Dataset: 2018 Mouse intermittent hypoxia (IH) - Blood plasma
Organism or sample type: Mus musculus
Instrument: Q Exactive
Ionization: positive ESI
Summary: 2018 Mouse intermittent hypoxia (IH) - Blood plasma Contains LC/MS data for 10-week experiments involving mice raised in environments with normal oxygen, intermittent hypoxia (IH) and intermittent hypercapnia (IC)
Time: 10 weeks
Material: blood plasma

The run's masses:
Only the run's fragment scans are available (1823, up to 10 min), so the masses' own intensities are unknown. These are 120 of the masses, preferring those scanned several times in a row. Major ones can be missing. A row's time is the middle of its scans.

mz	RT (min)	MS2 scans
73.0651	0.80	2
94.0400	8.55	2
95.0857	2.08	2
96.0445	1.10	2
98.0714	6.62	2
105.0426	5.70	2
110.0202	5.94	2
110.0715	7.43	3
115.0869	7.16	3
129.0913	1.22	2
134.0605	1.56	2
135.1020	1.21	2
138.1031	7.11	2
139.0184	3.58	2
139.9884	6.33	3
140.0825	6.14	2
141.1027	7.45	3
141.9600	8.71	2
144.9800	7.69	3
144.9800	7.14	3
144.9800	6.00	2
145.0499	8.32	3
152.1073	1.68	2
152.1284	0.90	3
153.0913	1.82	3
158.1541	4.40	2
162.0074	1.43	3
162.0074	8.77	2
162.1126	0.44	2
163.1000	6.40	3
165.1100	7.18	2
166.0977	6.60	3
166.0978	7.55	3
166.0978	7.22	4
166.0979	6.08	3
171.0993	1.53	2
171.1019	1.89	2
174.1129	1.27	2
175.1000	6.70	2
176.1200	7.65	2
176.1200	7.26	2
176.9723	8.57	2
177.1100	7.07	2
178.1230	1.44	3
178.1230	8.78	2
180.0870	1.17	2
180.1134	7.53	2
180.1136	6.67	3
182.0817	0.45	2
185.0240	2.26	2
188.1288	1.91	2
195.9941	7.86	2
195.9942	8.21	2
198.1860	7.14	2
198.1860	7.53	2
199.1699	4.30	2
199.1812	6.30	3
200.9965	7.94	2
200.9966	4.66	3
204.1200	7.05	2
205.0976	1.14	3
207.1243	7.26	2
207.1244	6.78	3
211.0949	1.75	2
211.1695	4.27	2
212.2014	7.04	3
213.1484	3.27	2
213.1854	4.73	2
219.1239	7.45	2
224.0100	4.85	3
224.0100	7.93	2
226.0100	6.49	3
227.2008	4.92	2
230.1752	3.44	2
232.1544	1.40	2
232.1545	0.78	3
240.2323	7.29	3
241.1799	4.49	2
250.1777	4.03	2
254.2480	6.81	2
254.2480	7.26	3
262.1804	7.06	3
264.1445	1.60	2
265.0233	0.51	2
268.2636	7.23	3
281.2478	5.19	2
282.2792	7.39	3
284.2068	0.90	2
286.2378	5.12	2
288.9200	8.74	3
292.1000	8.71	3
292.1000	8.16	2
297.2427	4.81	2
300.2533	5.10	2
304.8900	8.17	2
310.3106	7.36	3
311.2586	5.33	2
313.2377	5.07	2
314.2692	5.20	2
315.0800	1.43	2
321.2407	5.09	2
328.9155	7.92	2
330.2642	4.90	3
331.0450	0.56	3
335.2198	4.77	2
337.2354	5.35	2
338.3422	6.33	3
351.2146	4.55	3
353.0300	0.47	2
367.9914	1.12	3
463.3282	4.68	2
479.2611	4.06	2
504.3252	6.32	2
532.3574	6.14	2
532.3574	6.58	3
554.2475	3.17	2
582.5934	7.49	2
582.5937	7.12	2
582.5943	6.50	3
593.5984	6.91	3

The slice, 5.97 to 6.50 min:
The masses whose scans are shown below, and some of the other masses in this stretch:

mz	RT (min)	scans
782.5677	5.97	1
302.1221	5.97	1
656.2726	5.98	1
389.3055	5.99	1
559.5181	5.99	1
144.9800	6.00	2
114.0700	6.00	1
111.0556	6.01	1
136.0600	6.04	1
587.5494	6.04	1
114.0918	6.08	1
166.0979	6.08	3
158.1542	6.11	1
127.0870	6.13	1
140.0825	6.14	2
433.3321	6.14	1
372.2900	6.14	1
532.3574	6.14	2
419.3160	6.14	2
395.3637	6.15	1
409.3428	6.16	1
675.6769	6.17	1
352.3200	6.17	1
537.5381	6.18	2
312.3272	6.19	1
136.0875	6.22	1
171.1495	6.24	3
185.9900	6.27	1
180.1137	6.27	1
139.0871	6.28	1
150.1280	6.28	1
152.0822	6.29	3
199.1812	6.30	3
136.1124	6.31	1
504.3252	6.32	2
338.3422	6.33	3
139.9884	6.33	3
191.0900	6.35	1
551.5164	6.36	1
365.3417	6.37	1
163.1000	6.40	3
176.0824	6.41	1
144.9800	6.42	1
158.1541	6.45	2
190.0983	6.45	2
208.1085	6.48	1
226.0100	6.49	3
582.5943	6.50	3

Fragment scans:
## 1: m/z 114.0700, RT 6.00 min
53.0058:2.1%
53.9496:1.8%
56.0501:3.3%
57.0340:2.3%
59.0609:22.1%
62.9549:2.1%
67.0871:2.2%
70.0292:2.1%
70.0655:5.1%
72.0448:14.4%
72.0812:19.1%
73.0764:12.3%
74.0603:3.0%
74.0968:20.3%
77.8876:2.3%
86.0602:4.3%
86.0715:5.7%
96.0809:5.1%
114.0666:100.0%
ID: Fragments with one fitting formula: 57.0340 C3H5O+. No formula scored well. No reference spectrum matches.

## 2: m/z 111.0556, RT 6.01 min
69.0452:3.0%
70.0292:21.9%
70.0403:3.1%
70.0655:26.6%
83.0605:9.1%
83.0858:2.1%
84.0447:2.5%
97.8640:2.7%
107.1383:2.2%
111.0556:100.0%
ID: Ion formula probably C5H7N2O+. Possibly formed in the source.
Peak assignments:
- 69.0452 C3H5N2+ (C2H2O lost)
- 70.0292 C3H4NO+ (C2H3N lost)
- 83.0605 C4H7N2+ (CO lost)
- 84.0447 C4H6NO+ (HCN lost)
- 111.0556 precursor

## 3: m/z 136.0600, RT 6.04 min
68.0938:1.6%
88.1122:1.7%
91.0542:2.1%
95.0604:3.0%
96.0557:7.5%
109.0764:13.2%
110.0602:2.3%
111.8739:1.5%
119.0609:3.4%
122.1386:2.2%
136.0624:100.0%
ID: No formula scored well. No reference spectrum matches.

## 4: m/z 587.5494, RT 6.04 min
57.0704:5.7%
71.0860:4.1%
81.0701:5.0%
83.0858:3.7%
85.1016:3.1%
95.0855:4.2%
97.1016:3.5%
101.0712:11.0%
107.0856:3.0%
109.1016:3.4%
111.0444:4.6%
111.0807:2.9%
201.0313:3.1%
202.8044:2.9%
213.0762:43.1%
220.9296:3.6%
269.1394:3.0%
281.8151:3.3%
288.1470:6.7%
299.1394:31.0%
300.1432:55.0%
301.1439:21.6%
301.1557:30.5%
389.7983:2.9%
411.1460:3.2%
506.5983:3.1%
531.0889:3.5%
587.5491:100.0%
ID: The ion is C36H72N2NaO2+. Another ion of the same compound would help confirm this.

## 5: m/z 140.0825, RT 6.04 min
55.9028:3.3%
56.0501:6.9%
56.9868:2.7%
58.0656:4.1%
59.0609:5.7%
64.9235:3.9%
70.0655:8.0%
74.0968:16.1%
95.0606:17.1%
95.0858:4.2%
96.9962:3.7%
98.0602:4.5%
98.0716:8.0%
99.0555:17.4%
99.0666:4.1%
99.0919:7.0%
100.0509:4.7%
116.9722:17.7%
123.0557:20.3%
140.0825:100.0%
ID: The ion is C6H10N3O+.
Peak assignments:
- 56.0501 C3H6N+ (C3H4N2O lost)
- 58.0656 C3H8N+ (C3H2N2O lost)
- 59.0609 C2H7N2+ (C4H3NO lost)
- 70.0655 C4H8N+ (C2H2N2O lost)
- 95.0606 C5H7N2+ (CH3NO lost)
- 98.0602 C5H8NO+ (CH2N2 lost)
- 98.0716 C4H8N3+ (C2H2O lost)
- 99.0555 C4H7N2O+ (C2H3N lost)
- 100.0509 C3H6N3O+ (C3H4 lost)
- 123.0557 C6H7N2O+ (NH3 lost)
- 140.0825 precursor

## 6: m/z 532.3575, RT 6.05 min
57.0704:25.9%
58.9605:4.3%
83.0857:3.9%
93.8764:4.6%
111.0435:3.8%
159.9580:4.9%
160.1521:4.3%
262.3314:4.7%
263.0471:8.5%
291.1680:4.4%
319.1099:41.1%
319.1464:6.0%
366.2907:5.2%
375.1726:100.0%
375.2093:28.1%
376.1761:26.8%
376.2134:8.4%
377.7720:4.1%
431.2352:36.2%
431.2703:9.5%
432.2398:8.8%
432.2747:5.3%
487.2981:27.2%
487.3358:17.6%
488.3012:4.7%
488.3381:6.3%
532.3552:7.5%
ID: Mass differences fit CH3NO to 487.3358. Fragments with one fitting formula: 57.0704 C4H9+. No formula scored well. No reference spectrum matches.

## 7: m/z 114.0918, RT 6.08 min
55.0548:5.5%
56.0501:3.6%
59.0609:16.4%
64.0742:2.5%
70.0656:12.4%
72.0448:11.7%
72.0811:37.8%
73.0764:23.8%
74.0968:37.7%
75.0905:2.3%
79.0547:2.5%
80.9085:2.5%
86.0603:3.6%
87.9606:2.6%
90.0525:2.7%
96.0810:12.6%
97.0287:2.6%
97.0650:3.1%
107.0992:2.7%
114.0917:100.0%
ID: Likely formula C6H11NO ([M+H]+, ion C6H12NO+).
Peak assignments:
- 55.0548 C4H7+ (C2H5NO lost)
- 56.0501 C3H6N+ (C3H6O lost)
- 70.0656 C4H8N+ (C2H4O lost)
- 72.0448 C3H6NO+ (C3H6 lost)
- 72.0811 C4H10N+ (C2H2O lost)
- 79.0547 C6H7+ (H2O + NH3 lost)
- 86.0603 C4H8NO+ (C2H4 lost)
- 96.0810 C6H10N+ (H2O lost)
- 97.0650 C6H9O+ (NH3 lost)
- 114.0917 precursor

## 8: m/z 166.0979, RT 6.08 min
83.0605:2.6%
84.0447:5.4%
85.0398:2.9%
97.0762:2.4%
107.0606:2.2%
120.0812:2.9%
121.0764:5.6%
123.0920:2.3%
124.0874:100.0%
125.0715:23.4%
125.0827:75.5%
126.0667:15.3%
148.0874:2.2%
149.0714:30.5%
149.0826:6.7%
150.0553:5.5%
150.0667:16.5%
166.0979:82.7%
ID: The ion is C8H12N3O+.
Peak assignments:
- 84.0447 C4H6NO+ (C4H6N2 lost)
- 121.0764 C7H9N2+ (CH3NO lost)
- 124.0874 C6H10N3+ (C2H2O lost)
- 125.0715 C6H9N2O+ (C2H3N lost)
- 126.0667 C5H8N3O+ (C3H4 lost)
- 149.0714 C8H9N2O+ (NH3 lost)
- 150.0667 C7H8N3O+ (CH4 lost)
- 166.0979 precursor

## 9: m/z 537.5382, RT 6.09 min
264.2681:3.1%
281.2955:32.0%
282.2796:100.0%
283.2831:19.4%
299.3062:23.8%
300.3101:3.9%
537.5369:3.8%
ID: [M+H]+ of C34H68N2O2; a weak lead is N-[2-(hexadecanoylamino)ethyl]hexadecanamide, CCCCCCCCCCCCCCCC(=O)NCCNC(=O)CCCCCCCCCCCCCCC or something close to it. Likely class: Fatty Acyls.
Peak assignments:
- 281.2955 C18H37N2+
- 282.2796 C18H36NO+
- 299.3062 C18H39N2O+
- 537.5369 precursor

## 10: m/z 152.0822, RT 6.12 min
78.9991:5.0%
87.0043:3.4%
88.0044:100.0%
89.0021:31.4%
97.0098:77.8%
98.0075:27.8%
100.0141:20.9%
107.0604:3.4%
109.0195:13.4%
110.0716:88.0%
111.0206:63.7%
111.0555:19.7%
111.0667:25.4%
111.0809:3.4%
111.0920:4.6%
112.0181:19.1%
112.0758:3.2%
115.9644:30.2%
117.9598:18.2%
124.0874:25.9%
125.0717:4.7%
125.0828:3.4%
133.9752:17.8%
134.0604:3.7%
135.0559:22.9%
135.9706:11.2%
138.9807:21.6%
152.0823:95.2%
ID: Ion formula probably C7H10N3O+.

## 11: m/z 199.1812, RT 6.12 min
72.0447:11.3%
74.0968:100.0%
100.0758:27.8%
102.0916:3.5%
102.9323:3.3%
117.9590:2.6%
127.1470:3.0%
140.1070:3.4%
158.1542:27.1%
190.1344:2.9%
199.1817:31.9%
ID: Likely formula C11H22N2O ([M+H]+, ion C11H23N2O+). Likely class: Organic carbonic acids and derivatives.
Possible structures for C11H22N2O [M+H]+ (probability):
- 30% 3-cyclohexyl-1,1-diethylurea, CCN(CC)C(=O)NC1CCCCC1
- 70% none of these
Peak assignments:
- 72.0447 C3H6NO+ (C8H17N lost)
- 74.0968 C4H12N+ (C7H11NO lost)
- 100.0758 C5H10NO+ (C6H13N lost)
- 158.1542 C9H20NO+ (C2H3N lost)
- 199.1817 precursor

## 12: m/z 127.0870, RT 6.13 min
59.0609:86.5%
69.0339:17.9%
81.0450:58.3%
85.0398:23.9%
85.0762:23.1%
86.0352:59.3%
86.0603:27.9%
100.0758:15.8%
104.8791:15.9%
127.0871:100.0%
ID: The ion is C6H11N2O+.
Peak assignments:
- 59.0609 C2H7N2+ (C4H4O lost)
- 69.0339 C4H5O+ (C2H6N2 lost)
- 81.0450 C4H5N2+ (C2H6O lost)
- 85.0398 C3H5N2O+ (C3H6 lost)
- 85.0762 C4H9N2+ (C2H2O lost)
- 86.0603 C4H8NO+ (C2H3N lost)
- 100.0758 C5H10NO+ (HCN lost)
- 127.0871 precursor

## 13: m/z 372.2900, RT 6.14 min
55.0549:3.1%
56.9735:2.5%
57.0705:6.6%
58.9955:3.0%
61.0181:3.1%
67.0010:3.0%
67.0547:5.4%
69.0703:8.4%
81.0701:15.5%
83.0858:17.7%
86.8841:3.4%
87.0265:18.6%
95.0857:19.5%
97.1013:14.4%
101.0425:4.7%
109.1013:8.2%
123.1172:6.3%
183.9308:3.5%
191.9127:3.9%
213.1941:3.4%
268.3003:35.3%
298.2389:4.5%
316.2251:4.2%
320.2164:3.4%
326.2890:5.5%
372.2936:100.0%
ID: Fragments with one fitting formula: 123.1172 C9H15+, 109.1013 C8H13+, 97.1013 C7H13+, 95.0857 C7H11+, 83.0858 C6H11+, 81.0701 C6H9+, 69.0703 C5H9+, 67.0547 C5H7+, 57.0705 C4H9+, 55.0549 C4H7+. No formula scored well. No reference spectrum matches.

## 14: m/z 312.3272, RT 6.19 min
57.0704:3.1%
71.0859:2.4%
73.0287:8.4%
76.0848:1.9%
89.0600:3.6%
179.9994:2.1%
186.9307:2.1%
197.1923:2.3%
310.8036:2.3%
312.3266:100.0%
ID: Ion formula probably C20H42NO+. This scan alone may not settle the call.

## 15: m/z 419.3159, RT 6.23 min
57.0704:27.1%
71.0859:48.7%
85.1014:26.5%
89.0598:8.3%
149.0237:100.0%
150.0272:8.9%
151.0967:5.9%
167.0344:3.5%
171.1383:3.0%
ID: Formula only (level 4): ion C26H43O4+; adduct uncertain.
Peak assignments:
- 57.0704 C4H9+
- 71.0859 C5H11+
- 85.1014 C6H13+
- 149.0237 C8H5O3+
- 151.0967 C6H15O4+

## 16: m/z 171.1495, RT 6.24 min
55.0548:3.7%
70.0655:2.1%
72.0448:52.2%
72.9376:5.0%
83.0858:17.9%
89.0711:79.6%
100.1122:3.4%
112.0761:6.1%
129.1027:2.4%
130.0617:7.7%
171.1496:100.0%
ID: Likely formula C9H18N2O ([M+H]+, ion C9H19N2O+).
Possible structures for C9H18N2O [M+H]+ (probability):
- 28% 3-Cyclohexyl-1,1-dimethylurea, CN(C)C(=O)NC1CCCCC1
- 72% none of these
Peak assignments:
- 55.0548 C4H7+ (C5H12N2O lost)
- 72.0448 C3H6NO+ (C6H13N lost)
- 83.0858 C6H11+ (C3H8N2O lost)
- 89.0711 C3H9N2O+ (C6H10 lost)
- 100.1122 C6H14N+ (C3H5NO lost)
- 112.0761 C6H10NO+ (C3H9N lost)
- 171.1496 precursor

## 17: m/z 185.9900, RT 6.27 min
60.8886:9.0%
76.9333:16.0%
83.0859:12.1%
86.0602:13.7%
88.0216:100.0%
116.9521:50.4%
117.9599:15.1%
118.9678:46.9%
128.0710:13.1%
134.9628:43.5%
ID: No formula scored well. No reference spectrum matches.

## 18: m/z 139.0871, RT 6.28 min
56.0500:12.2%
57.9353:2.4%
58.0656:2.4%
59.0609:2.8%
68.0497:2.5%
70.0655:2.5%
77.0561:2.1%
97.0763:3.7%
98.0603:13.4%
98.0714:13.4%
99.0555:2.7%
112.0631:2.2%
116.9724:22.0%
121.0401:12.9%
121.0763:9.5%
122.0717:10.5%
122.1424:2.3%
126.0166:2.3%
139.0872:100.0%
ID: Ion formula probably C7H11N2O+. This scan alone may not settle the call.

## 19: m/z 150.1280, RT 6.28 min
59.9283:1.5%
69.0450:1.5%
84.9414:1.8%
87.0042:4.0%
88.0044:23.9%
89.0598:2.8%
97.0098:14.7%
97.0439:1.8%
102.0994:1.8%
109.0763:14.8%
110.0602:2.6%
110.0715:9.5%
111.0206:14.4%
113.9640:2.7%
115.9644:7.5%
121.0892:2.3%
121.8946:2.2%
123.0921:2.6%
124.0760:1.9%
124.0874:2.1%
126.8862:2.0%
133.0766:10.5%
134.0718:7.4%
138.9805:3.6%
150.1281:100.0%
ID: Ion formula probably C10H16N+. This scan alone may not settle the call.

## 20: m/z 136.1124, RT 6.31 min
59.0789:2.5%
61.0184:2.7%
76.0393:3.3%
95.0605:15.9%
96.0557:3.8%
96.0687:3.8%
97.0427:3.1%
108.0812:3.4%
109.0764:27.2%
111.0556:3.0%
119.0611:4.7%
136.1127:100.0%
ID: The ion is C9H14N+. This scan alone may not settle the call.

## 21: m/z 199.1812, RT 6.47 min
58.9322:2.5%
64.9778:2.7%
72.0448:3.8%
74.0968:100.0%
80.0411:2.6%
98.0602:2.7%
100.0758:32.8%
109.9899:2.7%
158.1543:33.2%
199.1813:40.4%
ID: The ion is C11H23N2O+.
Peak assignments:
- 74.0968 C4H12N+ (C7H11NO lost)
- 100.0758 C5H10NO+ (C6H13N lost)
- 158.1543 C9H20NO+ (C2H3N lost)
- 199.1813 precursor

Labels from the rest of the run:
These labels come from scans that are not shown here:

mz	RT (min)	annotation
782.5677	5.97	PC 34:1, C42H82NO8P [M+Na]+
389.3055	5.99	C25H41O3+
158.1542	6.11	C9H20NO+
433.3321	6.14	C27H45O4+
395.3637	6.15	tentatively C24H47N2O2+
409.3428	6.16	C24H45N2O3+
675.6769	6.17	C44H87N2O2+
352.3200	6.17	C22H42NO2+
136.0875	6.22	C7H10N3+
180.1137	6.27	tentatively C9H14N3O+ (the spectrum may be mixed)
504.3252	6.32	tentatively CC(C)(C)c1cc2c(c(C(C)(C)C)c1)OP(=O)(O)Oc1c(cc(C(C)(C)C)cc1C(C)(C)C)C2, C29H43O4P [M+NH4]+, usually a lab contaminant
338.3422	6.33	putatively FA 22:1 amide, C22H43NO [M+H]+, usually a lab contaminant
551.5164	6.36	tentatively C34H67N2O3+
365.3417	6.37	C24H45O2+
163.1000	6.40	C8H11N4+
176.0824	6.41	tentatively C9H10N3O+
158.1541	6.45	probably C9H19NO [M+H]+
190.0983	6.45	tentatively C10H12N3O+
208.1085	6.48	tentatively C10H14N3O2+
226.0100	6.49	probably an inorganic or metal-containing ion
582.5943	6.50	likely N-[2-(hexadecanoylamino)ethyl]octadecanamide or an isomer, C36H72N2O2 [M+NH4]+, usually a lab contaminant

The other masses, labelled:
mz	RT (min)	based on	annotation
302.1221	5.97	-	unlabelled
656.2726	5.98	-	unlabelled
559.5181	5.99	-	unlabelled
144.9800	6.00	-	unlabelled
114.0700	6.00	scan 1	unlabelled
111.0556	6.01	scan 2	tentatively C5H7N2O+
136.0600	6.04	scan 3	unlabelled
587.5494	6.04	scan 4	probably C36H72N2NaO2+
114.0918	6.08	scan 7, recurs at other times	probably C6H11NO [M+H]+ (perhaps background, or a peak's tail)
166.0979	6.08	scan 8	C8H12N3O+
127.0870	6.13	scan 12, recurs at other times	C6H11N2O+ (perhaps background, or a peak's tail)
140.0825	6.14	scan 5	C6H10N3O+
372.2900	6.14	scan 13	unlabelled
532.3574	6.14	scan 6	unlabelled
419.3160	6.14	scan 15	C26H43O4+
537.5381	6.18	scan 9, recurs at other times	tentatively N-[2-(hexadecanoylamino)ethyl]hexadecanamide or an isomer, C34H68N2O2 [M+H]+, usually a lab contaminant (perhaps background, or a peak's tail)
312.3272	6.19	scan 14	tentatively C20H42NO+
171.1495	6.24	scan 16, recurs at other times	probably C9H18N2O [M+H]+ (perhaps background, or a peak's tail)
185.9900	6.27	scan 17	unlabelled
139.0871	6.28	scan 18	tentatively C7H11N2O+
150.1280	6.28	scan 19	tentatively C10H16N+
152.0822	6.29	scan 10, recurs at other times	tentatively C7H10N3O+ (perhaps background, or a peak's tail)
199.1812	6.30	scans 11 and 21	probably C11H22N2O [M+H]+
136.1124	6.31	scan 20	probably C9H14N+
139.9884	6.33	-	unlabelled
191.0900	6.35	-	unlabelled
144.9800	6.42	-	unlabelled